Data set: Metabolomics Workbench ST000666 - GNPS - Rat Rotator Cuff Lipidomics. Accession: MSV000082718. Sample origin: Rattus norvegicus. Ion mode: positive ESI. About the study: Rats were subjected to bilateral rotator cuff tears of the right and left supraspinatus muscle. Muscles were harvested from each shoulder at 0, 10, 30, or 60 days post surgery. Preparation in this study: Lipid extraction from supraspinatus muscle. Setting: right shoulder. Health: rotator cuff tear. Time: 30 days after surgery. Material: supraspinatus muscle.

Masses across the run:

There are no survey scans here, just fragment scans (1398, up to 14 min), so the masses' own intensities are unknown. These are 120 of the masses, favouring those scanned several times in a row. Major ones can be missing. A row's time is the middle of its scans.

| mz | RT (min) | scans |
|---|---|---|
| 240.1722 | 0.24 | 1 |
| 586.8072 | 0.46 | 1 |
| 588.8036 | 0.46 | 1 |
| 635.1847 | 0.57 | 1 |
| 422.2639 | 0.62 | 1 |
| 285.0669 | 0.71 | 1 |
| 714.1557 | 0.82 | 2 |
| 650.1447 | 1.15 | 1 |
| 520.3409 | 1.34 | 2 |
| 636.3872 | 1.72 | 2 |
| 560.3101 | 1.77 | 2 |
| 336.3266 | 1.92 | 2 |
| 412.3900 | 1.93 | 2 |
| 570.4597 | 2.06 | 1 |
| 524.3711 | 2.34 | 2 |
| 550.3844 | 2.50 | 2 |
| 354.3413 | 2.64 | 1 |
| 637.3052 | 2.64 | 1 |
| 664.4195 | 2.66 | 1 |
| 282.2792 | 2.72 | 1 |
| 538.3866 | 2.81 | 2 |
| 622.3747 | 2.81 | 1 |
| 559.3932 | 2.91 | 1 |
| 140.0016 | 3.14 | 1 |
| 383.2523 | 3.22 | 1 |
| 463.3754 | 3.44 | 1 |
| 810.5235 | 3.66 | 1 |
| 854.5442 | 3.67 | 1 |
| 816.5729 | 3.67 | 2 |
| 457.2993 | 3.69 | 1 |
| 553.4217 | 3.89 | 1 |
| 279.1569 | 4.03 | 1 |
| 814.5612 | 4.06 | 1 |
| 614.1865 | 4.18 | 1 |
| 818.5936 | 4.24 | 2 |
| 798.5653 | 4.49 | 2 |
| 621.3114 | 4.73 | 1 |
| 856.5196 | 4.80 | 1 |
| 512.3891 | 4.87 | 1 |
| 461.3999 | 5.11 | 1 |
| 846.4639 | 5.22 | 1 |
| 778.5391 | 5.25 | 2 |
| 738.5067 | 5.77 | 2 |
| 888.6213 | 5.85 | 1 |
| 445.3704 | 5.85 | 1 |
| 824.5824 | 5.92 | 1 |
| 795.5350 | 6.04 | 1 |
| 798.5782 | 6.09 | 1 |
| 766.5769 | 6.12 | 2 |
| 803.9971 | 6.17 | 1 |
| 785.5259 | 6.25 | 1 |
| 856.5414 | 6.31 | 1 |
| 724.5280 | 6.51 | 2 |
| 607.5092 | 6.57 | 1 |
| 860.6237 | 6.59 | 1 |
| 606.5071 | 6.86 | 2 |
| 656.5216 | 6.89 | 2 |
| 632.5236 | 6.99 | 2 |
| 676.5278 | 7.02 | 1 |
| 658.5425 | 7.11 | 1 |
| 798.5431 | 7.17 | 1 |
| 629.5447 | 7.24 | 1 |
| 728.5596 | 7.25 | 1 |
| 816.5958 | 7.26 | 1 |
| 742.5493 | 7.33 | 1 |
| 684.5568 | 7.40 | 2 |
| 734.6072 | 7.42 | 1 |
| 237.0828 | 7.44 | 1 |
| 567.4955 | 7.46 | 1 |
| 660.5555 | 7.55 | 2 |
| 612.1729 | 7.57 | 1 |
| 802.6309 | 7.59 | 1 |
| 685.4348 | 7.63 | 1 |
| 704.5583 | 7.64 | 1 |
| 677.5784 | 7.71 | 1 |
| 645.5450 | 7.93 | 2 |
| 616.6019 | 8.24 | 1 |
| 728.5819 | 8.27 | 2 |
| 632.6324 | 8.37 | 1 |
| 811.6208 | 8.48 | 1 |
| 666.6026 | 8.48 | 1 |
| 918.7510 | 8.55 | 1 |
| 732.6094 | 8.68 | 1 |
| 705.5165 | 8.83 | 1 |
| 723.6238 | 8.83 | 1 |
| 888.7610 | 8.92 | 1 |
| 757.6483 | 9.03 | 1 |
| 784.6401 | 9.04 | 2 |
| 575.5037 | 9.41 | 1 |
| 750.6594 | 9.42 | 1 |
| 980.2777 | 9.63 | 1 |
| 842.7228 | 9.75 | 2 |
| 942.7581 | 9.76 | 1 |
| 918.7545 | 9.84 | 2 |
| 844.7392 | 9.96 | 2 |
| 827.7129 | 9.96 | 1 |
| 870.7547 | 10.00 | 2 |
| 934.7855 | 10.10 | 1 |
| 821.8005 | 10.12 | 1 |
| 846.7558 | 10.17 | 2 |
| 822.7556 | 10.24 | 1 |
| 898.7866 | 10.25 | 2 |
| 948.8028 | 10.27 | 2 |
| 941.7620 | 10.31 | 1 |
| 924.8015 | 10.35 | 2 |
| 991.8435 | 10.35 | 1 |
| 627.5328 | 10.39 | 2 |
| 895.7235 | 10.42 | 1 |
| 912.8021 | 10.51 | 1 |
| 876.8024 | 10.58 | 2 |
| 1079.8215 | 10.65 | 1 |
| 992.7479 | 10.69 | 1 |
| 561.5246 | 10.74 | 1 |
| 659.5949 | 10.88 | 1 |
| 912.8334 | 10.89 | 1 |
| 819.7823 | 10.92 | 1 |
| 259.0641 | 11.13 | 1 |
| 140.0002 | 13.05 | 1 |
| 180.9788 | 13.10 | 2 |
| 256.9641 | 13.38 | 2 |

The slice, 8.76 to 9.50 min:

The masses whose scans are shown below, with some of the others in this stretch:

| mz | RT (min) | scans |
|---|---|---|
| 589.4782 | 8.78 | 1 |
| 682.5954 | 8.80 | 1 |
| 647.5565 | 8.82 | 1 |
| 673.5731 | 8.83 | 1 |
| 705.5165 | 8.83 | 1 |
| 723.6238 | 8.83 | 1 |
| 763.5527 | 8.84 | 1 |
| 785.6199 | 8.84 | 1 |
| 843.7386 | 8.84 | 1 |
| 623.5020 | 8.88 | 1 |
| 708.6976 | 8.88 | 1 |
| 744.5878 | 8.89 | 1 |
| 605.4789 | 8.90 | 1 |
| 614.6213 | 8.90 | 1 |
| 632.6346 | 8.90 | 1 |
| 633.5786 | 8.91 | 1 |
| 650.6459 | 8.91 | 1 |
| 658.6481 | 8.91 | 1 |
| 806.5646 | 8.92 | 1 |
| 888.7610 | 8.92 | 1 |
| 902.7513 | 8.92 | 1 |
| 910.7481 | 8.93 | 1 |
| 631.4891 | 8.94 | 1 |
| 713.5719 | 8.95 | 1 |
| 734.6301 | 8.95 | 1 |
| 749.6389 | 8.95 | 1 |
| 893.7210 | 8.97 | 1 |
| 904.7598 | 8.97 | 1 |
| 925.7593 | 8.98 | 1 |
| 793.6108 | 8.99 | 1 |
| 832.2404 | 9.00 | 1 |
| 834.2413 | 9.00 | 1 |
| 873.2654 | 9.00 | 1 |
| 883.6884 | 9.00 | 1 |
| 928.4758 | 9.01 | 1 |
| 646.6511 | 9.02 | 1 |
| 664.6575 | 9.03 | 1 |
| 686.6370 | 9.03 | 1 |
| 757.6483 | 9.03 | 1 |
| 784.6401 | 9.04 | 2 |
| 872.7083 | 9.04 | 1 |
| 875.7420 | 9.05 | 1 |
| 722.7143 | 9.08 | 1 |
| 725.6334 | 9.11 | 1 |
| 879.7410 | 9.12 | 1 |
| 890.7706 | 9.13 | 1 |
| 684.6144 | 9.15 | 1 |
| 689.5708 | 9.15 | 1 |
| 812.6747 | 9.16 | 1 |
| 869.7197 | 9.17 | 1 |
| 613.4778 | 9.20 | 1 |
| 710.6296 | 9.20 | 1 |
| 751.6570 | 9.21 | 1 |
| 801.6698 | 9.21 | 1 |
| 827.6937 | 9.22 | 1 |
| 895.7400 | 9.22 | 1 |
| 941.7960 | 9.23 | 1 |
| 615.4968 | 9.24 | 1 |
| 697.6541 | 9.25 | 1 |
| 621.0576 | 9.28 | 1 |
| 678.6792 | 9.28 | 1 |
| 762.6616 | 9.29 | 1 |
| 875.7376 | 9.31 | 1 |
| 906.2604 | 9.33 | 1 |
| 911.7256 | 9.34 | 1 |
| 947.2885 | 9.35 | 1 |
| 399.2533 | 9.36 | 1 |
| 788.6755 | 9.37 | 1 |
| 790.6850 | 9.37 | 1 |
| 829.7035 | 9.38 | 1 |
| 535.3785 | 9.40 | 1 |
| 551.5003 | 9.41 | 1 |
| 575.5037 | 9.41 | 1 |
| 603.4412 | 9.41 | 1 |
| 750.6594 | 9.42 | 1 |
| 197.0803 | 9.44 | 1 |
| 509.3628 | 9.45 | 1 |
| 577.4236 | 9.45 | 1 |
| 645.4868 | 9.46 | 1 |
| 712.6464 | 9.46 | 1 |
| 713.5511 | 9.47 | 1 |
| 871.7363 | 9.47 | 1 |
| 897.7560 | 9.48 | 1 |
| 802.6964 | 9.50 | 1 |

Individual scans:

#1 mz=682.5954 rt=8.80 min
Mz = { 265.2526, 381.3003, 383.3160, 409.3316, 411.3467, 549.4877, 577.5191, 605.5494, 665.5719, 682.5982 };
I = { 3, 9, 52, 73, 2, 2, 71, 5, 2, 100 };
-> Level 3: TG 38:1 | C41H76O6 | [M+NH4]+. Only the total of carbons and double bonds is known.

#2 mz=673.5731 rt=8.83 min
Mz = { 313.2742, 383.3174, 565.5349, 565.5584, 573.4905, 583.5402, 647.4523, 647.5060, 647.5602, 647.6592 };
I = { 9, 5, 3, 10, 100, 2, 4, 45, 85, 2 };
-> Tentative composition C41H78NaO5+. This ion alone may not settle the call.

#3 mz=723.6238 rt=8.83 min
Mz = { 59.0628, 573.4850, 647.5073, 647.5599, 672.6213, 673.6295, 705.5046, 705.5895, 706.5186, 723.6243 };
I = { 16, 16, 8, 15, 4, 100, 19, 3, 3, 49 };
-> Tentative composition C43H83N2O6+. This ion alone may not settle the call.

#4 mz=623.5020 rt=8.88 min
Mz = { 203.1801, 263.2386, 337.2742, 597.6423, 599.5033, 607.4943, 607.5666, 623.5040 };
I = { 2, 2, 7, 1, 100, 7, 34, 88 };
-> Reads as inorganic or metal-containing ion.

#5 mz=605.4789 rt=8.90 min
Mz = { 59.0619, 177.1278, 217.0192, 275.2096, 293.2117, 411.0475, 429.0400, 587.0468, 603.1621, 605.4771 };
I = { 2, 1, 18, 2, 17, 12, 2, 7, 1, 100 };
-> Tentative composition C37H65O6+. A better scan would help confirm this.

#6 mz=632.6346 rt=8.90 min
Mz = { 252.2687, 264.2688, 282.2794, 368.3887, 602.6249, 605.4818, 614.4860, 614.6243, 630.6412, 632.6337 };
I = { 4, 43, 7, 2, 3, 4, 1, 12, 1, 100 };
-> The ion is C42H82NO2+.

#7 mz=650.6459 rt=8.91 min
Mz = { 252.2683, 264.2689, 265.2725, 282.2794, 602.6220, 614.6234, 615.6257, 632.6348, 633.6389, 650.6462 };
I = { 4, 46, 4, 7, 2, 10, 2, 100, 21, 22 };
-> ceramide; Cer 18:1;O2/24:0; C42H83NO3; [M+H]+. Double-bond positions are not determined.

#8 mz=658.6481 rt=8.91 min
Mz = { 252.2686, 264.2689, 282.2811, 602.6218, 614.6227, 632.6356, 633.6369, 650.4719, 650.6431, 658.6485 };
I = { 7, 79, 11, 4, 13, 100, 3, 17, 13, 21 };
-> Cer 18:1;O2/26:1, C44H85NO3, [M+H-H2O]+; ceramide by its class-specific fragments. Double-bond positions are not determined.

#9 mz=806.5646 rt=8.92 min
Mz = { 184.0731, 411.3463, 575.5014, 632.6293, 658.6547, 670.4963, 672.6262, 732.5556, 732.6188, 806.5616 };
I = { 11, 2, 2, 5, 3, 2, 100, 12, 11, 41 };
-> Tentative composition C46H81NO8P+. A better scan would help confirm this. Some main peaks are unassigned, so the spectrum may be mixed.

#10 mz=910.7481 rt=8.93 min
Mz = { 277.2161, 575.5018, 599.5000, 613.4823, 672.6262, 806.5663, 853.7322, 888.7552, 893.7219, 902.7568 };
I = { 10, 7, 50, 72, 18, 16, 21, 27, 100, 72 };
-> Losses from the precursor: NH3 to 893.7219. Tentative composition C57H100NO7+.

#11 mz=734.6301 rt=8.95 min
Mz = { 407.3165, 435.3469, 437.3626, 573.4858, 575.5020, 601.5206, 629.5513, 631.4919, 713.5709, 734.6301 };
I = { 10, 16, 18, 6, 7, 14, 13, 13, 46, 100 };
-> triacylglycerol; TG 42:3; C45H80O6; [M+NH4]+.

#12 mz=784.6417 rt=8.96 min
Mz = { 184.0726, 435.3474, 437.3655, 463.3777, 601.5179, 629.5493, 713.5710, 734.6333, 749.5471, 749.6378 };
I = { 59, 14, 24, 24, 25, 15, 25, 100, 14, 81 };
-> Formula only (level 4): ion C49H86NO6+; adduct uncertain.

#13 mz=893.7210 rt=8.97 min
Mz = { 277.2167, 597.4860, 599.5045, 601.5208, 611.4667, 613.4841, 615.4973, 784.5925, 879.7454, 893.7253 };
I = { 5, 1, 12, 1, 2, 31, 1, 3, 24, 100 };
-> Tentative composition C57H97O7+. This ion alone may not settle the call.

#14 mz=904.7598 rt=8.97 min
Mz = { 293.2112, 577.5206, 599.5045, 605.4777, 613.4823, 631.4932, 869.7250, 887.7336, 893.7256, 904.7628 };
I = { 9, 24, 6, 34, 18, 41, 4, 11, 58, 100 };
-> Losses from the precursor: NH3 to 887.7336. The ion is C55H102NO8+. Likely class: Glycerolipids.

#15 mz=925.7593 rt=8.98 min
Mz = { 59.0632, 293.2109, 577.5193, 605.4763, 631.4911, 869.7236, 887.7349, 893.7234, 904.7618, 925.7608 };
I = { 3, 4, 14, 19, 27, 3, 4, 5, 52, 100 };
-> Tentative composition C57H101N2O7+. This ion alone may not settle the call.

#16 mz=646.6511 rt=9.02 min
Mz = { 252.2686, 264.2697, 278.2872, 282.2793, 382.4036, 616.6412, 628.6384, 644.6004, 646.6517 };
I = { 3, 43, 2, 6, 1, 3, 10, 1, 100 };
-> The ion is C43H84NO2+.

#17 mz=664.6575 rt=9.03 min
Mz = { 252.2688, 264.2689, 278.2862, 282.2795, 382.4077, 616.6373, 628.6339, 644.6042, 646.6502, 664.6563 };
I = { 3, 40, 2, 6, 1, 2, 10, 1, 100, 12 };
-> The fragments point to ceramide: Cer 18:1;O2/25:0, C43H85NO3, [M+H]+.

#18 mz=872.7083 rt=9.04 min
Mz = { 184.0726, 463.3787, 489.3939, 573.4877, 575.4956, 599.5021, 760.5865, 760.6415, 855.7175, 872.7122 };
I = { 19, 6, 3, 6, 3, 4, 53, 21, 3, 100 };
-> A weak lead: PC 42:1, C50H98NO8P, [M+H]+. A better scan would help confirm this.

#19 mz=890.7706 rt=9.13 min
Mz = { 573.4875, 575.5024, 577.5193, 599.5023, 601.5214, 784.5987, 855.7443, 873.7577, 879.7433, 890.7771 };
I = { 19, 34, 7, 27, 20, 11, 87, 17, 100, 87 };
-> Tentative composition C55H102NO7+. What was isolated is the M+2 isotope of that ion.

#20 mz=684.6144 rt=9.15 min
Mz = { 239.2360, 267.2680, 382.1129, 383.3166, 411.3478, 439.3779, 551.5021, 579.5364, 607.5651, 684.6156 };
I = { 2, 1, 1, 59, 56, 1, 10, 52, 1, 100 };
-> triacylglycerol; TG 38:0; C41H78O6; [M+NH4]+.

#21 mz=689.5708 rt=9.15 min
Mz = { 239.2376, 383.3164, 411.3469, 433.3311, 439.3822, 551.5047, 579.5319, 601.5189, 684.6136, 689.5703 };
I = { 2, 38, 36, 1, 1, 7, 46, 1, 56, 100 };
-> Comes out with scan 20, and together they fit one molecule, C41H78O6, as [M+NH4]+ there and [M+Na]+ here. So this ion is probably C41H78NaO6+.

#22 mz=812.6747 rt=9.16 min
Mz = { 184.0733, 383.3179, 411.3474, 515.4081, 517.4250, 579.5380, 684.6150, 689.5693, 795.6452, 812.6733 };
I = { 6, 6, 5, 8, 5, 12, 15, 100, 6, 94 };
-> Tentative composition C51H90NO6+.

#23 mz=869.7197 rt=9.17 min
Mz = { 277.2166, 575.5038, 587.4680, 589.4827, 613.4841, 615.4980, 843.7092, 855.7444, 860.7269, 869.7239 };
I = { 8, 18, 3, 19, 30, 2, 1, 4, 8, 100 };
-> Tentative composition C55H97O7+.

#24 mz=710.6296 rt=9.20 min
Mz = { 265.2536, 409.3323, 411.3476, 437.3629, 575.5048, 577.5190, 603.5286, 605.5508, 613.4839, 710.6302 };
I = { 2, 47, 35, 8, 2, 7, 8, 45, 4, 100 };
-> [M+NH4]+ of TG 40:1, C43H80O6 (rule-based lipid annotation).

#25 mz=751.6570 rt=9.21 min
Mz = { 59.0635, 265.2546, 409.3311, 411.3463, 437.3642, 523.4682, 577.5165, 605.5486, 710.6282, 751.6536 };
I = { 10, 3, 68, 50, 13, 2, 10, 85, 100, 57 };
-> Tentative composition C45H87N2O6+. This ion alone may not settle the call.

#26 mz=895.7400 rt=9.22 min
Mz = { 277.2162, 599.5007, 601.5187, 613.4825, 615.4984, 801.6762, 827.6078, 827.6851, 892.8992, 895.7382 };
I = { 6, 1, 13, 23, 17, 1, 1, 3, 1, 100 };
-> Tentative composition C57H99O7+. A better scan would help confirm this.
Possible structures for C57H98O7 [M+H]+ (probability):
- CCCCCCCC=CCC=CCCCCCCCCCCCC(=O)OCC1OC(OC2CCC3(C)C(=CCC4C3CCC3(C)C(C(C)CCCC(C)C)CCC43)C2)C(O)C(O)C1O 0.10
- CCCCCCCCC=CCCCCCCCC(=O)OCCCCCCC(CCCCCCOC(=O)CCCCCCCC=CCCCCCCCC)OC(=O)Oc1ccc(C)cc1 0.06
- CCCCCCCCC=CCCCCCCCCCCCC(=O)OCC1OC(OC2CCC3(C)C(=CCC4C3CCC3(C)C(C(C)C=CC(CC)C(C)C)CCC43)C2)C(O)C(O)C1O 0.03
- something else 0.81

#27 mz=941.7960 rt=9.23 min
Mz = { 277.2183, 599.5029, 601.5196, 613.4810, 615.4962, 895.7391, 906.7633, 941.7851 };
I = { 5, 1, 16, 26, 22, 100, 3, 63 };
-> Tentative composition C63H105O5+.

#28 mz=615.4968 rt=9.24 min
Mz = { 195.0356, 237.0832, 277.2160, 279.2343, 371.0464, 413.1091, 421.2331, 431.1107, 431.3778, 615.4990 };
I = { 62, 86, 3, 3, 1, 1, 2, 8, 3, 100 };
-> Tentative composition C37H68NaO5+. A better scan would help confirm this. Some main peaks are unassigned, so the spectrum may be mixed.

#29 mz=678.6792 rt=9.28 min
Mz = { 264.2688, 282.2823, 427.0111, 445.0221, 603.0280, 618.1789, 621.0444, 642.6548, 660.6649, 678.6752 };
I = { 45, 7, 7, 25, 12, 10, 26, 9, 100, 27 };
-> Probably Cer 44:1;O2, C44H87NO3, as [M+H]+. A better scan would help confirm this.

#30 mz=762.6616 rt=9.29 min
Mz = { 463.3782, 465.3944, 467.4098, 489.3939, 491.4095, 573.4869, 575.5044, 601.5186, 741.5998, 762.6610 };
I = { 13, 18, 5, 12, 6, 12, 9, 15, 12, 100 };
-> Level 3: TG 44:3 | C47H84O6 | [M+NH4]+.

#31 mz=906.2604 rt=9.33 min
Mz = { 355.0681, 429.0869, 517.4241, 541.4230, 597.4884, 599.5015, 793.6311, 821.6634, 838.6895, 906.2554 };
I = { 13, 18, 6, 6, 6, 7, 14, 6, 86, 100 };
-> Reads as siloxane background ion. A better scan would help confirm this.

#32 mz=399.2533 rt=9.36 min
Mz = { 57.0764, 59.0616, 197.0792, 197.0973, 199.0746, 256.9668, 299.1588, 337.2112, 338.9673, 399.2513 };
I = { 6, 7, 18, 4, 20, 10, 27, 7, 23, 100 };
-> Tentative composition C25H35O4+. A better scan would help confirm this.

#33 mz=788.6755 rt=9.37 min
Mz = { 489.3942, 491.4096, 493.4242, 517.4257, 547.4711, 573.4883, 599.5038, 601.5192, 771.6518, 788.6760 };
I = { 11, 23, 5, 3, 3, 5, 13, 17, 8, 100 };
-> [M+NH4]+ of TG 46:4, C49H86O6 (rule-based lipid annotation).

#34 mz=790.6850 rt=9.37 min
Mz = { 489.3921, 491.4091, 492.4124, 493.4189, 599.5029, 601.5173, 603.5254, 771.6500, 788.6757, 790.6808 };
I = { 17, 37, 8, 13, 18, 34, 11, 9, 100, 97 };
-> Tentative composition C49H90NO6+.

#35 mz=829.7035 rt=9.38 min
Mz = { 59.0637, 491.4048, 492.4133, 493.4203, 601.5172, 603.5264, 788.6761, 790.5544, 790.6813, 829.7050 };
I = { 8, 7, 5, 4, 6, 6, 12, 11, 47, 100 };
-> The ion is C51H93N2O6+. This ion alone may not settle the call.

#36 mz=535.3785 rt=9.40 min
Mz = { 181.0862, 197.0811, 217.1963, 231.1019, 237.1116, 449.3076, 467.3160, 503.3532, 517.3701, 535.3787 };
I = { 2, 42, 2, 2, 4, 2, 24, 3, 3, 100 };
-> Precursor ion composition C35H51O4+; no structure assigned.

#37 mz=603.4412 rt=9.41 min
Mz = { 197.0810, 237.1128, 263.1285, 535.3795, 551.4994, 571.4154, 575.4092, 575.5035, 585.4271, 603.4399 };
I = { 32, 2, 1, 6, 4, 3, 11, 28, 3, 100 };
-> Losses from the precursor: C2H4 to 575.4092, CH4O to 571.4154, C5H8 to 535.3795. No formula scored well. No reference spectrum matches.

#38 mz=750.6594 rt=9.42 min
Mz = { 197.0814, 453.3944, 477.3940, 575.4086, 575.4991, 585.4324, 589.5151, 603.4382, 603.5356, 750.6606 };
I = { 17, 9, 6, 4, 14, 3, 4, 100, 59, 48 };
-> The ion is C46H88NO6+.

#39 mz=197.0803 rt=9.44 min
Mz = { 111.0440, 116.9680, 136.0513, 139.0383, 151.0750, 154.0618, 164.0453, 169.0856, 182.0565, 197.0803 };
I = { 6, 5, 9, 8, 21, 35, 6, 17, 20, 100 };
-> Ion C10H13O4+, likely [M+H]+ of C10H12O4; structure open.
Possible structures for C10H12O4 [M+H]+ (probability):
- 2,6-dimethoxy-3,5-dimethylcyclohexa-2,5-diene-1,4-dione, COC1=C(C)C(=O)C(C)=C(OC)C1=O 0.07
- Aurantiogliocladin, COC1=C(OC)C(=O)C(C)=C(C)C1=O 0.05
- 4,5-dimethoxy-3,6-dimethylcyclohexa-3,5-diene-1,2-dione, COC1=C(C)C(=O)C(=O)C(C)=C1OC 0.04
- something else 0.84

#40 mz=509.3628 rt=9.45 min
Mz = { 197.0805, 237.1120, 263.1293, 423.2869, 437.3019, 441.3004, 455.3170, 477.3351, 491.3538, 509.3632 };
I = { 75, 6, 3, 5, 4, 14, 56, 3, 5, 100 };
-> Precursor ion composition C33H49O4+; no structure assigned.

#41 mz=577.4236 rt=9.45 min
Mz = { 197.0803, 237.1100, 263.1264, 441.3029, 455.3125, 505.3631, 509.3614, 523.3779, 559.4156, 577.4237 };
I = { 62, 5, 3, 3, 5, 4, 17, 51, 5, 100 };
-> Losses from the precursor: C5H8 to 509.3614. Candidate ion formulas, none certain: C36H58NaO4+ 0.14. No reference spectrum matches.

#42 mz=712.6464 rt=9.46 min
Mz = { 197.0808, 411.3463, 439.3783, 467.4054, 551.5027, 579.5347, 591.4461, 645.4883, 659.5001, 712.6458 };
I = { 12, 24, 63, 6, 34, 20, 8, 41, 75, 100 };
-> Level 3: TG 40:0 | C43H82O6 | [M+NH4]+. Only the total of carbons and double bonds is known.

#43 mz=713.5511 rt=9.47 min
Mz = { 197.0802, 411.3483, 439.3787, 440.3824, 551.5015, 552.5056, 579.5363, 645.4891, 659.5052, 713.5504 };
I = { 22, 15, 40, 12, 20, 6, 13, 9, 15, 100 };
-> Losses from the precursor: C5H8 to 645.4891. Tentative composition C48H73O4+. A better scan would help confirm this.

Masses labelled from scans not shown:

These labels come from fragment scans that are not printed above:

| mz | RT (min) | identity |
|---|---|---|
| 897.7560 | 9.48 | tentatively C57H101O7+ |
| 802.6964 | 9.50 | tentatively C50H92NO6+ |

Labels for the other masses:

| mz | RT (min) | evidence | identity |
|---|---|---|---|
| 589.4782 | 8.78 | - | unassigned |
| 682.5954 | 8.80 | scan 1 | TG 38:1, C41H76O6 [M+NH4]+ |
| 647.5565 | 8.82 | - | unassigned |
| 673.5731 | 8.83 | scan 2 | tentatively C41H78NaO5+ |
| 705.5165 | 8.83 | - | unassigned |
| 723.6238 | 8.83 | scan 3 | tentatively C43H83N2O6+ |
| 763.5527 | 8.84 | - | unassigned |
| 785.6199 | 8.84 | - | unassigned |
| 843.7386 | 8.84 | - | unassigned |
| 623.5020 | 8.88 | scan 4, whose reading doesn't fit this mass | unassigned |
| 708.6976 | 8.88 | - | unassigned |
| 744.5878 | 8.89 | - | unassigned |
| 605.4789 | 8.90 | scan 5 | tentatively C37H65O6+ |
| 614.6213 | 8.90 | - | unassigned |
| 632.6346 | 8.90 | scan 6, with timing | probably [M+H-H2O]+ of the molecule that gives 650.6459 (Cer 18:1;O2/24:0) |
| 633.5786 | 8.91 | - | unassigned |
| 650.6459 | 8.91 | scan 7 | Cer 18:1;O2/24:0, C42H83NO3 [M+H]+ |
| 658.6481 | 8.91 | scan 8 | Cer 18:1;O2/26:1, C44H85NO3 [M+H-H2O]+ |
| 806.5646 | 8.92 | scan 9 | tentatively C46H81NO8P+ (the spectrum may be mixed) |
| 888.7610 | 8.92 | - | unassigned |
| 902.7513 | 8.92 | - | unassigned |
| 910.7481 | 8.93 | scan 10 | tentatively C57H100NO7+ |
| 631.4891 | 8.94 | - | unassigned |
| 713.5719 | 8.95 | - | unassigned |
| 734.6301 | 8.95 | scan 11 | TG 42:3, C45H80O6 [M+NH4]+ |
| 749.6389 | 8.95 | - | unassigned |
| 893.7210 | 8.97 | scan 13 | tentatively C57H97O7+ |
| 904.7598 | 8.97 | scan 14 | C55H102NO8+ |
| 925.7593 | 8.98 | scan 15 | tentatively C57H101N2O7+ |
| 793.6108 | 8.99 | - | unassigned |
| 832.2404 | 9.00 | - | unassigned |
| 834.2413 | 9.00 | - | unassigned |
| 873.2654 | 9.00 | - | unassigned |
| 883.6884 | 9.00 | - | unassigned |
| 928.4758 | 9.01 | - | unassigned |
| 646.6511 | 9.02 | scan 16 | C43H84NO2+ |
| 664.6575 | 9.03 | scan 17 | Cer 18:1;O2/25:0, C43H85NO3 [M+H]+ |
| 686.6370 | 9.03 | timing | probably [M+Na]+ of the molecule that gives 664.6575 (Cer 18:1;O2/25:0) |
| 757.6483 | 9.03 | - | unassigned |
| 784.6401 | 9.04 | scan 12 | C49H86NO6+ |
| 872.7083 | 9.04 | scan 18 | tentatively PC 42:1, C50H98NO8P [M+H]+ |
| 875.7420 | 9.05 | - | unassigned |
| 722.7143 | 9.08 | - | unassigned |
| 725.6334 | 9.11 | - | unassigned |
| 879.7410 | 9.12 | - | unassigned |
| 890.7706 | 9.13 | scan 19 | perhaps an isotope peak of C55H102NO7+ |
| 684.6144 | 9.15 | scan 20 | TG 38:0, C41H78O6 [M+NH4]+ |
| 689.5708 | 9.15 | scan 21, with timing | probably [M+Na]+ of the molecule that gives 684.6144 (TG 38:0) |
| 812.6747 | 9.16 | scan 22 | tentatively C51H90NO6+ |
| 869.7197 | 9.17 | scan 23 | tentatively C55H97O7+ |
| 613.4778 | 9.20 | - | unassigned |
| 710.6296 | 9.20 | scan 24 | TG 40:1, C43H80O6 [M+NH4]+ |
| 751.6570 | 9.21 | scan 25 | tentatively C45H87N2O6+ |
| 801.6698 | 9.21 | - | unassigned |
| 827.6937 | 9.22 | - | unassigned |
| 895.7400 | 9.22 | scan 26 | tentatively C57H99O7+ |
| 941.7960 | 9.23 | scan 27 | tentatively C63H105O5+ |
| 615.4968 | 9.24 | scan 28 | tentatively C37H68NaO5+ (the spectrum may be mixed) |
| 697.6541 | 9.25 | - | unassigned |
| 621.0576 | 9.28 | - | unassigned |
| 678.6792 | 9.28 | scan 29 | likely Cer 44:1;O2, C44H87NO3 [M+H]+ |
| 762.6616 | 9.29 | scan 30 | TG 44:3, C47H84O6 [M+NH4]+ |
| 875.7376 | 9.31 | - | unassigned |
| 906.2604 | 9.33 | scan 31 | probably a siloxane background ion |
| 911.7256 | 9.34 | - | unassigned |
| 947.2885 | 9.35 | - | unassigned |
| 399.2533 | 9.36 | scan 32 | tentatively C25H35O4+ |
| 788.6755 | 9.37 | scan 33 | TG 46:4, C49H86O6 [M+NH4]+ |
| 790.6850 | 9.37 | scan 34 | perhaps an isotope peak of C49H90NO6+ |
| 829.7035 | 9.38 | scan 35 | probably C51H93N2O6+ |
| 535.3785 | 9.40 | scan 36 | C35H51O4+ |
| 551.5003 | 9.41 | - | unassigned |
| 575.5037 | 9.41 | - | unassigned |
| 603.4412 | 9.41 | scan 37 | unassigned |
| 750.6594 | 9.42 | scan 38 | probably C46H88NO6+ |
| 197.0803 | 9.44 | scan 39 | probably C10H12O4 [M+H]+ |
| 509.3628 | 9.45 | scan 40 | C33H49O4+ |
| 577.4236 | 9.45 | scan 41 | unassigned |
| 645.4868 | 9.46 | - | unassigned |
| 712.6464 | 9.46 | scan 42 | TG 40:0, C43H82O6 [M+NH4]+ |
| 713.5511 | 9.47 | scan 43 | tentatively C48H73O4+ |
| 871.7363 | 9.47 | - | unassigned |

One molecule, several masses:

- At 8.91 min, 2 masses probably come from one molecule, Cer 18:1;O2/24:0 (C42H83NO3): 650.6459 [M+H]+ and 632.6346 [M+H-H2O]+.
- At 9.03 min, 2 masses probably come from one molecule, Cer 18:1;O2/25:0 (C43H85NO3): 664.6575 [M+H]+ and 686.6370 [M+Na]+.
- At 9.15 min, 2 masses probably come from one molecule, TG 38:0 (C41H78O6): 684.6144 [M+NH4]+ and 689.5708 [M+Na]+.